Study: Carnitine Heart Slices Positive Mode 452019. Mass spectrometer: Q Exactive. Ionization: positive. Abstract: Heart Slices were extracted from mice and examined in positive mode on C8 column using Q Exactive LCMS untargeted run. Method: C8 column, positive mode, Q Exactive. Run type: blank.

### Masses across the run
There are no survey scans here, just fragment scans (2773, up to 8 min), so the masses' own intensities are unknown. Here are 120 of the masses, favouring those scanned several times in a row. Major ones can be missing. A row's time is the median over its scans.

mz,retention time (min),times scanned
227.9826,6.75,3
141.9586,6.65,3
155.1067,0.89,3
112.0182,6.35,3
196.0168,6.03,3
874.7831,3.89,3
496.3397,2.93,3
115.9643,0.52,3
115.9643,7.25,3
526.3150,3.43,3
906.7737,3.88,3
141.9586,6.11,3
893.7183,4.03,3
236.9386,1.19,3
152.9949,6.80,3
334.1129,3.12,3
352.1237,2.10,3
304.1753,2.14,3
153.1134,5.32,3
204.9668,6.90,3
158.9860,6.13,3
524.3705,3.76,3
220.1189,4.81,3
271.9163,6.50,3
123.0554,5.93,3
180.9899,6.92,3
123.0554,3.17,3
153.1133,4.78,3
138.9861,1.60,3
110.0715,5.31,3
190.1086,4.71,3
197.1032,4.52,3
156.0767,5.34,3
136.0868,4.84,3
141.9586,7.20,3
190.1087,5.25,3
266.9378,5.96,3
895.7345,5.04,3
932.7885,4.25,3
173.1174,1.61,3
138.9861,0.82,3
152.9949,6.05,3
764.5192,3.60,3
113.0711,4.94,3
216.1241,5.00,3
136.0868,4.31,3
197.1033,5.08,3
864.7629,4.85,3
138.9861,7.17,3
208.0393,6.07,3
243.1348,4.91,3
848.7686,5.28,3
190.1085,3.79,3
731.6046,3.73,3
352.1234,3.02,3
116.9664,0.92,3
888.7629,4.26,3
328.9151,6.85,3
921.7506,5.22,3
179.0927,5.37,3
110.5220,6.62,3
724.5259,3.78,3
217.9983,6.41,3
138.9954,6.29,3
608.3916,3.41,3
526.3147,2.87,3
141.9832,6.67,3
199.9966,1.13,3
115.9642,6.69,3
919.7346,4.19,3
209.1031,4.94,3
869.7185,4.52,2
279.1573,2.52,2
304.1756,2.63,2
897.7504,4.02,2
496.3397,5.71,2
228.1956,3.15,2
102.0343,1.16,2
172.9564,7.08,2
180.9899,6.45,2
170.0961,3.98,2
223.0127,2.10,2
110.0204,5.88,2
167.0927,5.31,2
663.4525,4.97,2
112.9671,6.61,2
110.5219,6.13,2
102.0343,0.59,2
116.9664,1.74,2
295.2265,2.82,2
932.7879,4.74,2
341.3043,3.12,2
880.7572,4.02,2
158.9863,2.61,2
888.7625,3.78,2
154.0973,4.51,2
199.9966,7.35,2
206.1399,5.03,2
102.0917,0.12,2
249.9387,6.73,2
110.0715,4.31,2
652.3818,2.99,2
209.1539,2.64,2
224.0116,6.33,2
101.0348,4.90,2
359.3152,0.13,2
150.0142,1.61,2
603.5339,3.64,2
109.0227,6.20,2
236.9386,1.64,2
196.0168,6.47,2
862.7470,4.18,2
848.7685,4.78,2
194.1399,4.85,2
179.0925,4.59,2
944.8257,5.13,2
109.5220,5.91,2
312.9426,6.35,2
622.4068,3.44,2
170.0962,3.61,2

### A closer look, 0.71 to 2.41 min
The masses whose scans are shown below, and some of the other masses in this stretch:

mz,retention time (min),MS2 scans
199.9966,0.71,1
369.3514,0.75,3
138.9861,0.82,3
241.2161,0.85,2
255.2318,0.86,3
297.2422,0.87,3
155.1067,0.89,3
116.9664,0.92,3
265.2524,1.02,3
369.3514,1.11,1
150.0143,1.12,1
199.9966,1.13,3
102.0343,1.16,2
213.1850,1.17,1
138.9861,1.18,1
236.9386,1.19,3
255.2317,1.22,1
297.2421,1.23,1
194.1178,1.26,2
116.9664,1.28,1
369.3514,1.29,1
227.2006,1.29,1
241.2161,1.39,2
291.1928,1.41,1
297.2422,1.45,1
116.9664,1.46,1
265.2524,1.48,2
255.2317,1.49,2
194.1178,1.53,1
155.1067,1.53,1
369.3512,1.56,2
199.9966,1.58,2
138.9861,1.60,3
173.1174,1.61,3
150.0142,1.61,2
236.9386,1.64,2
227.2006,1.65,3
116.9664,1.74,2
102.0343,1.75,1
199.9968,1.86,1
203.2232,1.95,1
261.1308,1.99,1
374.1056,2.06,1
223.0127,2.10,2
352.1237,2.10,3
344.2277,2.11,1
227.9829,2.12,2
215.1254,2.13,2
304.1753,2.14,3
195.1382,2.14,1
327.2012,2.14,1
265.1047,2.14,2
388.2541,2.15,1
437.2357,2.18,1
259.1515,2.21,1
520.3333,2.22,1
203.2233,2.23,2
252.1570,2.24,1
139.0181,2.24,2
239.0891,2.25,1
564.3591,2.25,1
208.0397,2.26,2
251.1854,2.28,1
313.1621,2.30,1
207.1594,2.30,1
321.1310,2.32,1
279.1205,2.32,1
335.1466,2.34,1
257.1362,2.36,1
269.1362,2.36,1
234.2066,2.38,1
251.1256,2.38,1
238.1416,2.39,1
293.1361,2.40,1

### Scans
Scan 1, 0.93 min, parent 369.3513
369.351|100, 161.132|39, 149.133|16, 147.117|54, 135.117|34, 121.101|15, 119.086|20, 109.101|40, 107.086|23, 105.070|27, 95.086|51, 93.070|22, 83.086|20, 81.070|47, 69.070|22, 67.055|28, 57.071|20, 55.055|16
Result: Composition C27H45+; not identified further.
Fragment ions:
55.055 C4H7+
57.071 C4H9+
67.055 C5H7+
69.070 C5H9+
81.070 C6H9+
83.086 C6H11+
93.070 C7H9+
95.086 C7H11+
105.070 C8H9+
107.086 C8H11+
109.101 C8H13+
119.086 C9H11+
121.101 C9H13+
135.117 C10H15+
147.117 C11H15+
149.133 C11H17+
161.132 C12H17+
369.351 precursor

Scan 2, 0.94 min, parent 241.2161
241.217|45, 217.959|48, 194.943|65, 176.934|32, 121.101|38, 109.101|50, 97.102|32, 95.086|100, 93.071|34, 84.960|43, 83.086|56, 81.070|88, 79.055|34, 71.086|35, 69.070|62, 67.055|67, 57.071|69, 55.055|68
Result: Composition C15H29O2+; not identified further.
Fragment ions:
55.055 C4H7+
57.071 C4H9+
67.055 C5H7+
69.070 C5H9+
71.086 C5H11+
79.055 C6H7+
81.070 C6H9+
83.086 C6H11+
93.071 C7H9+
95.086 C7H11+
97.102 C7H13+
109.101 C8H13+
121.101 C9H13+
241.217 precursor

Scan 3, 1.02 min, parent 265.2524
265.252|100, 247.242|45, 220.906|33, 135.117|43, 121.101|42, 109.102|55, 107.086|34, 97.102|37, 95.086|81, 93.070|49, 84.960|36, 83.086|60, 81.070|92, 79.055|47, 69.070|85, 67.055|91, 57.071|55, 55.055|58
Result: Composition C18H33O+; not identified further.
Fragment ions:
55.055 C4H7+
57.071 C4H9+
67.055 C5H7+
69.070 C5H9+
79.055 C6H7+
81.070 C6H9+
83.086 C6H11+
93.070 C7H9+
95.086 C7H11+
97.102 C7H13+
107.086 C8H11+
109.102 C8H13+
121.101 C9H13+
135.117 C10H15+
247.242 C18H31+ (loss of H2O)
265.252 precursor

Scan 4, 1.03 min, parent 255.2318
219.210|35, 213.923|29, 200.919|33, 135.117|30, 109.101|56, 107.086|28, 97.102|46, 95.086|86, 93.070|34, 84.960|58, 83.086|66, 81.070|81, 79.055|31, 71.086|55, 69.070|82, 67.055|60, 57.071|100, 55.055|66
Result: Composition C16H31O2+; not identified further.
Fragment ions:
55.055 C4H7+
57.071 C4H9+
67.055 C5H7+
69.070 C5H9+
71.086 C5H11+
79.055 C6H7+
81.070 C6H9+
83.086 C6H11+
93.070 C7H9+
95.086 C7H11+
97.102 C7H13+
107.086 C8H11+
109.101 C8H13+
135.117 C10H15+
219.210 C16H27+ (loss of 2 H2O)

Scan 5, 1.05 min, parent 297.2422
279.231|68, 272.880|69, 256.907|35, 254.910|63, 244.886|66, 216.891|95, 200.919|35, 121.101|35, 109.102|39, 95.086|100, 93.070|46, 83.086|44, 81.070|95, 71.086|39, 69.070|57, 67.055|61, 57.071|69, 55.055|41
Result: Composition C18H33O3+; not identified further.
Fragment ions:
55.055 C4H7+
57.071 C4H9+
67.055 C5H7+
69.070 C5H9+
71.086 C5H11+
81.070 C6H9+
83.086 C6H11+
93.070 C7H9+
95.086 C7H11+
109.102 C8H13+
121.101 C9H13+

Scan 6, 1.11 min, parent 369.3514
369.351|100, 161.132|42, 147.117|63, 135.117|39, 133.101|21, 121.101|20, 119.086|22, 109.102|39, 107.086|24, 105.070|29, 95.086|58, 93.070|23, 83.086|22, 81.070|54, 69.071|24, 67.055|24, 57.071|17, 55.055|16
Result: Composition C27H45+; not identified further.
Fragment ions:
55.055 C4H7+
57.071 C4H9+
67.055 C5H7+
69.071 C5H9+
81.070 C6H9+
83.086 C6H11+
93.070 C7H9+
95.086 C7H11+
105.070 C8H9+
107.086 C8H11+
109.102 C8H13+
119.086 C9H11+
121.101 C9H13+
133.101 C10H13+
135.117 C10H15+
147.117 C11H15+
161.132 C12H17+
369.351 precursor

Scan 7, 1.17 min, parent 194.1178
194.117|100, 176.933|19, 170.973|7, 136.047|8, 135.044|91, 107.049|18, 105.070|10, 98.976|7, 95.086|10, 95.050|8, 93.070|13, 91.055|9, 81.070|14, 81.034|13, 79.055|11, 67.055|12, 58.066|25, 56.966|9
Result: Composition C11H16NO2+; not identified further.
Chance of each structure for C11H16NO2 [M]+:
(4-carboxyphenyl)methyl-trimethylazanium, C[N+](C)(C)Cc1ccc(C(=O)O)cc1: 13%
not listed: 87%
Fragment ions:
58.066 C3H8N+
67.055 C5H7+
79.055 C6H7+
81.034 C5H5O+
81.070 C6H9+
91.055 C7H7+
93.070 C7H9+
95.050 C6H7O+ (loss of C5H9NO)
95.086 C7H11+ (loss of C4H5NO2)
105.070 C8H9+ (loss of C3H7NO2)
107.049 C7H7O+ (loss of C4H9NO)
135.044 C8H7O2+ (loss of C3H9N)
194.117 precursor

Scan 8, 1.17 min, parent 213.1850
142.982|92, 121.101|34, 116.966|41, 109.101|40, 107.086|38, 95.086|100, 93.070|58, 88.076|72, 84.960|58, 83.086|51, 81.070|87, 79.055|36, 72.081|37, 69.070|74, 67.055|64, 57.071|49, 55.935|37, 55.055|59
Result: Ion C13H25O2+, likely [M+H]+ of C13H24O2; structure open.
Fragment ions:
55.055 C4H7+
57.071 C4H9+
67.055 C5H7+
69.070 C5H9+
79.055 C6H7+
81.070 C6H9+
83.086 C6H11+
93.070 C7H9+
95.086 C7H11+
107.086 C8H11+
109.101 C8H13+

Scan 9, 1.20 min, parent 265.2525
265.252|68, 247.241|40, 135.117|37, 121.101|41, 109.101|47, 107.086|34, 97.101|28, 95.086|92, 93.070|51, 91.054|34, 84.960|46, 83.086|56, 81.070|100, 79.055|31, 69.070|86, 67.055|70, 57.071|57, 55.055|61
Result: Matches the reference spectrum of FA 18:1: C18H34O2, ion [M+H-H2O]+.
Fragment ions:
55.055 C4H7+
57.071 C4H9+
67.055 C5H7+
69.070 C5H9+
79.055 C6H7+
81.070 C6H9+
83.086 C6H11+
91.054 C7H7+
93.070 C7H9+
95.086 C7H11+
97.101 C7H13+
107.086 C8H11+
109.101 C8H13+
121.101 C9H13+
135.117 C10H15+
265.252 precursor

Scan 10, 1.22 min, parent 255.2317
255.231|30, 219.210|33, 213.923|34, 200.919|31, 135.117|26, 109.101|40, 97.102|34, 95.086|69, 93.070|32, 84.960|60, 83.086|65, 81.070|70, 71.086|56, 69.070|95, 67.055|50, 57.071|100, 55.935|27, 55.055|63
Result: Composition C16H31O2+; not identified further.
Fragment ions:
55.055 C4H7+
57.071 C4H9+
67.055 C5H7+
69.070 C5H9+
71.086 C5H11+
81.070 C6H9+
83.086 C6H11+
93.070 C7H9+
95.086 C7H11+
97.102 C7H13+
109.101 C8H13+
135.117 C10H15+
255.231 precursor

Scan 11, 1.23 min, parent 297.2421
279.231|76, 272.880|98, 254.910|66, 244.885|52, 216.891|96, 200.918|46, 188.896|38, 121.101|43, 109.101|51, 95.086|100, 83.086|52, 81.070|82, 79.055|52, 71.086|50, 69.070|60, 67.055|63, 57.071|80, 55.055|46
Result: Composition C18H33O3+; not identified further.
Fragment ions:
55.055 C4H7+
57.071 C4H9+
67.055 C5H7+
69.070 C5H9+
71.086 C5H11+
79.055 C6H7+
81.070 C6H9+
83.086 C6H11+
95.086 C7H11+
109.101 C8H13+
121.101 C9H13+
279.231 C18H31O2+ (loss of H2O)

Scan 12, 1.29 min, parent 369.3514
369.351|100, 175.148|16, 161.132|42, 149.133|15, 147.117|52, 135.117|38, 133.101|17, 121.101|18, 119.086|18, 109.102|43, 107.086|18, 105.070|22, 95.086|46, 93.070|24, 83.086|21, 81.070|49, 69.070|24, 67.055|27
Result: Composition C27H45+; not identified further.
Fragment ions:
67.055 C5H7+
69.070 C5H9+
81.070 C6H9+
83.086 C6H11+
93.070 C7H9+
95.086 C7H11+
105.070 C8H9+
107.086 C8H11+
109.102 C8H13+
119.086 C9H11+
121.101 C9H13+
133.101 C10H13+
135.117 C10H15+
147.117 C11H15+
149.133 C11H17+
161.132 C12H17+
175.148 C13H19+
369.351 precursor

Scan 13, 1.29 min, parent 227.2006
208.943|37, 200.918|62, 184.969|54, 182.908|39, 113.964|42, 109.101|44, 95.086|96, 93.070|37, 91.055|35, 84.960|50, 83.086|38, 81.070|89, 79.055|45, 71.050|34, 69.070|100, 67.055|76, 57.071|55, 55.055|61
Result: Ion C14H27O2+, likely [M+H]+ of C14H26O2; structure open.
Fragment ions:
55.055 C4H7+
57.071 C4H9+
67.055 C5H7+
69.070 C5H9+
71.050 C4H7O+
79.055 C6H7+
81.070 C6H9+
83.086 C6H11+
91.055 C7H7+
93.070 C7H9+
95.086 C7H11+
109.101 C8H13+

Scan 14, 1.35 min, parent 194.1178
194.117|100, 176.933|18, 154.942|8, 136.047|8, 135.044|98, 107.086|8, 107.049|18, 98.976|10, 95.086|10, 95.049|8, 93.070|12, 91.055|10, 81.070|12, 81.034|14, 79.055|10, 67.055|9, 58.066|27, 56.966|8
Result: Composition C11H16NO2+; not identified further.
Chance of each structure for C11H16NO2 [M]+:
(4-carboxyphenyl)methyl-trimethylazanium, C[N+](C)(C)Cc1ccc(C(=O)O)cc1: 13%
not listed: 87%
Fragment ions:
58.066 C3H8N+
67.055 C5H7+
79.055 C6H7+
81.034 C5H5O+
81.070 C6H9+
91.055 C7H7+
93.070 C7H9+
95.049 C6H7O+ (loss of C5H9NO)
95.086 C7H11+ (loss of C4H5NO2)
107.049 C7H7O+ (loss of C4H9NO)
107.086 C8H11+ (loss of C3H5NO2)
135.044 C8H7O2+ (loss of C3H9N)
194.117 precursor

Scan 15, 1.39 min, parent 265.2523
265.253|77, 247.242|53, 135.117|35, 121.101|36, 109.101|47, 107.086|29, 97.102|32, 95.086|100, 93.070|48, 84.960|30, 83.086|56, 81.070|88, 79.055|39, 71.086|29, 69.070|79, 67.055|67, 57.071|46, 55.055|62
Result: Composition C18H33O+; not identified further.
Fragment ions:
55.055 C4H7+
57.071 C4H9+
67.055 C5H7+
69.070 C5H9+
71.086 C5H11+
79.055 C6H7+
81.070 C6H9+
83.086 C6H11+
93.070 C7H9+
95.086 C7H11+
97.102 C7H13+
107.086 C8H11+
109.101 C8H13+
121.101 C9H13+
135.117 C10H15+
247.242 C18H31+ (loss of H2O)
265.253 precursor

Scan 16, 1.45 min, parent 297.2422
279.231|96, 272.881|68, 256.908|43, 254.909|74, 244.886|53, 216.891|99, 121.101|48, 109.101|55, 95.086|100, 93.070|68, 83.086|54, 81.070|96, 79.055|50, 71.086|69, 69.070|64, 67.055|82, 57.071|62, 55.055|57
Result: Composition C18H33O3+; not identified further.
Fragment ions:
55.055 C4H7+
57.071 C4H9+
67.055 C5H7+
69.070 C5H9+
71.086 C5H11+
79.055 C6H7+
81.070 C6H9+
83.086 C6H11+
93.070 C7H9+
95.086 C7H11+
109.101 C8H13+
121.101 C9H13+

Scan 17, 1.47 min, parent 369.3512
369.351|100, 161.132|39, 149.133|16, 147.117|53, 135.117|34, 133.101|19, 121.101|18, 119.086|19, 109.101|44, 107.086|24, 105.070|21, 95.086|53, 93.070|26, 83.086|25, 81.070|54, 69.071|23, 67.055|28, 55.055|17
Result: Composition C27H45+; not identified further.
Fragment ions:
55.055 C4H7+
67.055 C5H7+
69.071 C5H9+
81.070 C6H9+
83.086 C6H11+
93.070 C7H9+
95.086 C7H11+
105.070 C8H9+
107.086 C8H11+
109.101 C8H13+
119.086 C9H11+
121.101 C9H13+
133.101 C10H13+
135.117 C10H15+
147.117 C11H15+
149.133 C11H17+
161.132 C12H17+
369.351 precursor

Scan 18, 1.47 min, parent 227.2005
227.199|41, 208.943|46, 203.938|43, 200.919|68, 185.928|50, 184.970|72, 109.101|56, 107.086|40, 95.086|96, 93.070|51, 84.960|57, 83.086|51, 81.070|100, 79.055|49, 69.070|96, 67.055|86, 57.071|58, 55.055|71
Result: Ion C14H27O2+, likely [M+H]+ of C14H26O2; structure open.
Fragment ions:
55.055 C4H7+
57.071 C4H9+
67.055 C5H7+
69.070 C5H9+
79.055 C6H7+
81.070 C6H9+
83.086 C6H11+
93.070 C7H9+
95.086 C7H11+
107.086 C8H11+
109.101 C8H13+
227.199 precursor

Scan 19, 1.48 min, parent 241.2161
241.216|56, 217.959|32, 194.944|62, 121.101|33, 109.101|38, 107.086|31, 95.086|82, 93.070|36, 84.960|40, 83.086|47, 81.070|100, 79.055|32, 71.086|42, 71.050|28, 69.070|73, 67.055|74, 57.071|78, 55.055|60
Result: Composition C15H29O2+; not identified further.
Fragment ions:
55.055 C4H7+
57.071 C4H9+
67.055 C5H7+
69.070 C5H9+
71.050 C4H7O+
71.086 C5H11+
79.055 C6H7+
81.070 C6H9+
83.086 C6H11+
93.070 C7H9+
95.086 C7H11+
107.086 C8H11+
109.101 C8H13+
121.101 C9H13+
241.216 precursor

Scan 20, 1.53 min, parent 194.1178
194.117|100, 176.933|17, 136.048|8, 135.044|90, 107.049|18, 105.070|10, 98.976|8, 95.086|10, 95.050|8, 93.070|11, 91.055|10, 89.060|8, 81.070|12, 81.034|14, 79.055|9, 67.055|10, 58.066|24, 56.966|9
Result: Composition C11H16NO2+; not identified further.
Chance of each structure for C11H16NO2 [M]+:
(4-carboxyphenyl)methyl-trimethylazanium, C[N+](C)(C)Cc1ccc(C(=O)O)cc1: 13%
not listed: 87%
Fragment ions:
58.066 C3H8N+
67.055 C5H7+
79.055 C6H7+
81.034 C5H5O+
81.070 C6H9+
91.055 C7H7+
93.070 C7H9+
95.050 C6H7O+ (loss of C5H9NO)
95.086 C7H11+ (loss of C4H5NO2)
105.070 C8H9+ (loss of C3H7NO2)
107.049 C7H7O+ (loss of C4H9NO)
135.044 C8H7O2+ (loss of C3H9N)
194.117 precursor

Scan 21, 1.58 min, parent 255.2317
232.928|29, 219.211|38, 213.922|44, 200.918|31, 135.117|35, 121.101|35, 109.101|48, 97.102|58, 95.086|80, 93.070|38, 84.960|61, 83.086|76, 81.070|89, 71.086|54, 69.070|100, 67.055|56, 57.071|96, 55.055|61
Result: Composition C16H31O2+; not identified further.
Fragment ions:
55.055 C4H7+
57.071 C4H9+
67.055 C5H7+
69.070 C5H9+
71.086 C5H11+
81.070 C6H9+
83.086 C6H11+
93.070 C7H9+
95.086 C7H11+
97.102 C7H13+
109.101 C8H13+
121.101 C9H13+
135.117 C10H15+
219.211 C16H27+ (loss of 2 H2O)

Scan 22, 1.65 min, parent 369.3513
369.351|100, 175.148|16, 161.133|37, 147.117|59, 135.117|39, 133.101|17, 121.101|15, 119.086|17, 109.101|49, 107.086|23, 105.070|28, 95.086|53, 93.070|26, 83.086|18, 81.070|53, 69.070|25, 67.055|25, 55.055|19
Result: Composition C27H45+; not identified further.
Fragment ions:
55.055 C4H7+
67.055 C5H7+
69.070 C5H9+
81.070 C6H9+
83.086 C6H11+
93.070 C7H9+
95.086 C7H11+
105.070 C8H9+
107.086 C8H11+
109.101 C8H13+
119.086 C9H11+
121.101 C9H13+
133.101 C10H13+
135.117 C10H15+
147.117 C11H15+
161.133 C12H17+
175.148 C13H19+
369.351 precursor

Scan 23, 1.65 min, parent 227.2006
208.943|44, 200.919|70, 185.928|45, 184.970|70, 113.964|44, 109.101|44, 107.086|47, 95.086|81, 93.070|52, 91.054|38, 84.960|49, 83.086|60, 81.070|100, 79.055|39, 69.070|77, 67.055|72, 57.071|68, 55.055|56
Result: Ion C14H27O2+, likely [M+H]+ of C14H26O2; structure open.
Fragment ions:
55.055 C4H7+
57.071 C4H9+
67.055 C5H7+
69.070 C5H9+
79.055 C6H7+
81.070 C6H9+
83.086 C6H11+
91.054 C7H7+
93.070 C7H9+
95.086 C7H11+
107.086 C8H11+
109.101 C8H13+

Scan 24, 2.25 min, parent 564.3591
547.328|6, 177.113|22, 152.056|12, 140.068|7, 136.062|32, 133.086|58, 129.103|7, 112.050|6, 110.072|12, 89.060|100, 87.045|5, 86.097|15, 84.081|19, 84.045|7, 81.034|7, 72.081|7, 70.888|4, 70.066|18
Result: Likely dodecaethylene glycol, OCCOCCOCCOCCOCCOCCOCCOCCOCCOCCOCCOCCO (C24H50O13, [M+NH4]+). Likely class: Organooxygen compounds.
Chance of each structure for C24H50O13 [M+NH4]+:
dodecaethylene glycol, OCCOCCOCCOCCOCCOCCOCCOCCOCCOCCOCCOCCO: 86%
not listed: 14%
Fragment ions:
81.034 C5H5O+
87.045 C4H7O2+
89.060 C4H9O2+ from *CCOCCO
133.086 C6H13O3+ from *CCOCCOCCO
152.056 C4H10NO5+
177.113 C8H17O4+ from *CCOCCOCCOCCO

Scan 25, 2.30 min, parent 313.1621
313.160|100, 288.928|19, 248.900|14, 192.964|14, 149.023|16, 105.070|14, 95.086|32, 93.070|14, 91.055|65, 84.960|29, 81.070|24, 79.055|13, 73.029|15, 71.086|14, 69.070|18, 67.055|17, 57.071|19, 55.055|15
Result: Small ions: 105.070 C8H9+, 95.086 C7H11+, 93.070 C7H9+, 91.055 C7H7+, 81.070 C6H9+, 79.055 C6H7+, 73.029 C3H5O2+, 71.086 C5H11+, 69.070 C5H9+, 67.055 C5H7+, 57.071 C4H9+, 55.055 C4H7+. Often a marker: 91.055 (benzyl or tropylium); isomers are possible.

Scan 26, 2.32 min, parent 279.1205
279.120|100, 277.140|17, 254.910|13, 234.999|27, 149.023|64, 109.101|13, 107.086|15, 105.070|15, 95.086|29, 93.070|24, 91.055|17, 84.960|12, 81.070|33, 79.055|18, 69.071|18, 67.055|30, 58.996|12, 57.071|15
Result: Composition C13H20NaO5+; not identified further. This ion alone may not settle the call.
Fragment ions:
57.071 C4H9+
67.055 C5H7+
69.071 C5H9+
79.055 C6H7+
81.070 C6H9+
91.055 C7H7+
93.070 C7H9+
95.086 C7H11+
105.070 C8H9+
107.086 C8H11+
109.101 C8H13+
149.023 C8H5O3+
279.120 precursor

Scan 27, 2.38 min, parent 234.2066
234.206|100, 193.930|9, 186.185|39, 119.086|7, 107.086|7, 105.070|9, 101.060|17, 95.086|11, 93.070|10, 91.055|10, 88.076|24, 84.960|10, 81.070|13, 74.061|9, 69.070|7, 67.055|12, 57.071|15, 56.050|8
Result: Composition C12H28NO3+; not identified further. This ion alone may not settle the call.
Fragment ions:
56.050 C3H6N+
57.071 C4H9+
67.055 C5H7+
69.070 C5H9+
74.061 C3H8NO+
81.070 C6H9+
88.076 C4H10NO+
91.055 C7H7+
93.070 C7H9+
95.086 C7H11+
101.060 C5H9O2+
105.070 C8H9+
107.086 C8H11+
119.086 C9H11+
186.185 C11H24NO+ (loss of CH4O2)
234.206 precursor

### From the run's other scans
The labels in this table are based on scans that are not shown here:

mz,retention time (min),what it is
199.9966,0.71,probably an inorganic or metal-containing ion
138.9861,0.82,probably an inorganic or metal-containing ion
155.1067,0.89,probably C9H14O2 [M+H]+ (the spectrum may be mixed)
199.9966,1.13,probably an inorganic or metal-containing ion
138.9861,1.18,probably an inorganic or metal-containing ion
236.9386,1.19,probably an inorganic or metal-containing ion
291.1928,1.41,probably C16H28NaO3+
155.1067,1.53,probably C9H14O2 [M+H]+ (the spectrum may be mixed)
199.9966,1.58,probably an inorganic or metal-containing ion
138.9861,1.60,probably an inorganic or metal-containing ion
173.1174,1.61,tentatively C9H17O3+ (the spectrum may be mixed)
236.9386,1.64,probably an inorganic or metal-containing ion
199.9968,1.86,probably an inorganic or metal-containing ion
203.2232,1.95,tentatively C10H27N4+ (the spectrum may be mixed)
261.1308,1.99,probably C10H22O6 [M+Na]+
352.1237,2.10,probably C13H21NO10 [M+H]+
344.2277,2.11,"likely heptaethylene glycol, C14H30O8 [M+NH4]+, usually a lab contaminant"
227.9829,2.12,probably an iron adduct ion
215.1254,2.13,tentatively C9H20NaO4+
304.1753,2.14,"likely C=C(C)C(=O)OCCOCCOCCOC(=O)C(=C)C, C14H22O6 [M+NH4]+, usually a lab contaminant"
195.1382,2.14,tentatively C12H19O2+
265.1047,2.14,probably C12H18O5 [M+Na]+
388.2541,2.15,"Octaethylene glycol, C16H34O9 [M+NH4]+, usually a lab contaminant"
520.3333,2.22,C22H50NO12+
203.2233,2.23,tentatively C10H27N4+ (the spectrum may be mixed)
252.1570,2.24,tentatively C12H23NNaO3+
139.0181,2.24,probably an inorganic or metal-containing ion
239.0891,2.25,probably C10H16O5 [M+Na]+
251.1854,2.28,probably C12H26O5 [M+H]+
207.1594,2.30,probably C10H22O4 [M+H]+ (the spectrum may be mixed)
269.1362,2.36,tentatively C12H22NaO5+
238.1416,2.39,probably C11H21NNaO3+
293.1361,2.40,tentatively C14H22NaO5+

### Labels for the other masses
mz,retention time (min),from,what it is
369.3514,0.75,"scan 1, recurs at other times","C27H45+ (perhaps background, or a peak's tail)"
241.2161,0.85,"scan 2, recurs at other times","C15H29O2+ (perhaps background, or a peak's tail)"
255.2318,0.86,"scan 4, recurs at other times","C16H31O2+ (perhaps background, or a peak's tail)"
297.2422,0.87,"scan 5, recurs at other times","C18H33O3+ (perhaps background, or a peak's tail)"
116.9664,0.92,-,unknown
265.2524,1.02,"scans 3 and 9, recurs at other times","putatively FA 18:1, C18H34O2 [M+H-H2O]+ (perhaps background, or a peak's tail)"
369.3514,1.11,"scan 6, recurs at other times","C27H45+ (perhaps background, or a peak's tail)"
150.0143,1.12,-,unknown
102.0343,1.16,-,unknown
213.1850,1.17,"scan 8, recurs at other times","probably C13H24O2 [M+H]+ (perhaps background, or a peak's tail)"
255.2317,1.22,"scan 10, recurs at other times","C16H31O2+ (perhaps background, or a peak's tail)"
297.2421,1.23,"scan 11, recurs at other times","C18H33O3+ (perhaps background, or a peak's tail)"
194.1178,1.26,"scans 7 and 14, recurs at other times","C11H16NO2+ (perhaps background, or a peak's tail)"
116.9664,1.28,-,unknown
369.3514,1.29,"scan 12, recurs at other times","C27H45+ (perhaps background, or a peak's tail)"
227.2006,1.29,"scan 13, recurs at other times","probably C14H26O2 [M+H]+ (perhaps background, or a peak's tail)"
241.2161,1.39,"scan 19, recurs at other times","C15H29O2+ (perhaps background, or a peak's tail)"
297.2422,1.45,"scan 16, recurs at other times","C18H33O3+ (perhaps background, or a peak's tail)"
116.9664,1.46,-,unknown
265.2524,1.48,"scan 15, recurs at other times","C18H33O+ (perhaps background, or a peak's tail)"
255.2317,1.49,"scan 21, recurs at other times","C16H31O2+ (perhaps background, or a peak's tail)"
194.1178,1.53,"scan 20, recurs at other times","C11H16NO2+ (perhaps background, or a peak's tail)"
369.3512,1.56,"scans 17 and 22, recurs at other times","C27H45+ (perhaps background, or a peak's tail)"
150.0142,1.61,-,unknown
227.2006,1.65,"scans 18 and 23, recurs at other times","probably C14H26O2 [M+H]+ (perhaps background, or a peak's tail)"
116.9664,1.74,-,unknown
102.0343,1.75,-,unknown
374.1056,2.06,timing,probably [M+Na]+ of the molecule that gives 352.1237 (C13H21NO10)
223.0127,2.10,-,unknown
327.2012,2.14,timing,"probably [M+H]+ of the molecule that gives 344.2277 (likely heptaethylene glycol), usually a lab contaminant"
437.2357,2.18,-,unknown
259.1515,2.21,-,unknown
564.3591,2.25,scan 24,"likely dodecaethylene glycol, C24H50O13 [M+NH4]+, usually a lab contaminant"
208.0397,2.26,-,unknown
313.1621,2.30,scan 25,unknown
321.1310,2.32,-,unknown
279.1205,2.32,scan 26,probably C13H20NaO5+
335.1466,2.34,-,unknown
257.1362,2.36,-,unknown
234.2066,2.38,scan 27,probably C12H28NO3+
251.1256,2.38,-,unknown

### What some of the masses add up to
- At 2.10 min, 2 masses probably come from one molecule, C13H21NO10: 352.1237 [M+H]+ and 374.1056 [M+Na]+.
- At 2.11 min, 2 masses probably come from one molecule, likely heptaethylene glycol (C14H30O8), usually a lab contaminant: 344.2277 [M+NH4]+ and 327.2012 [M+H]+.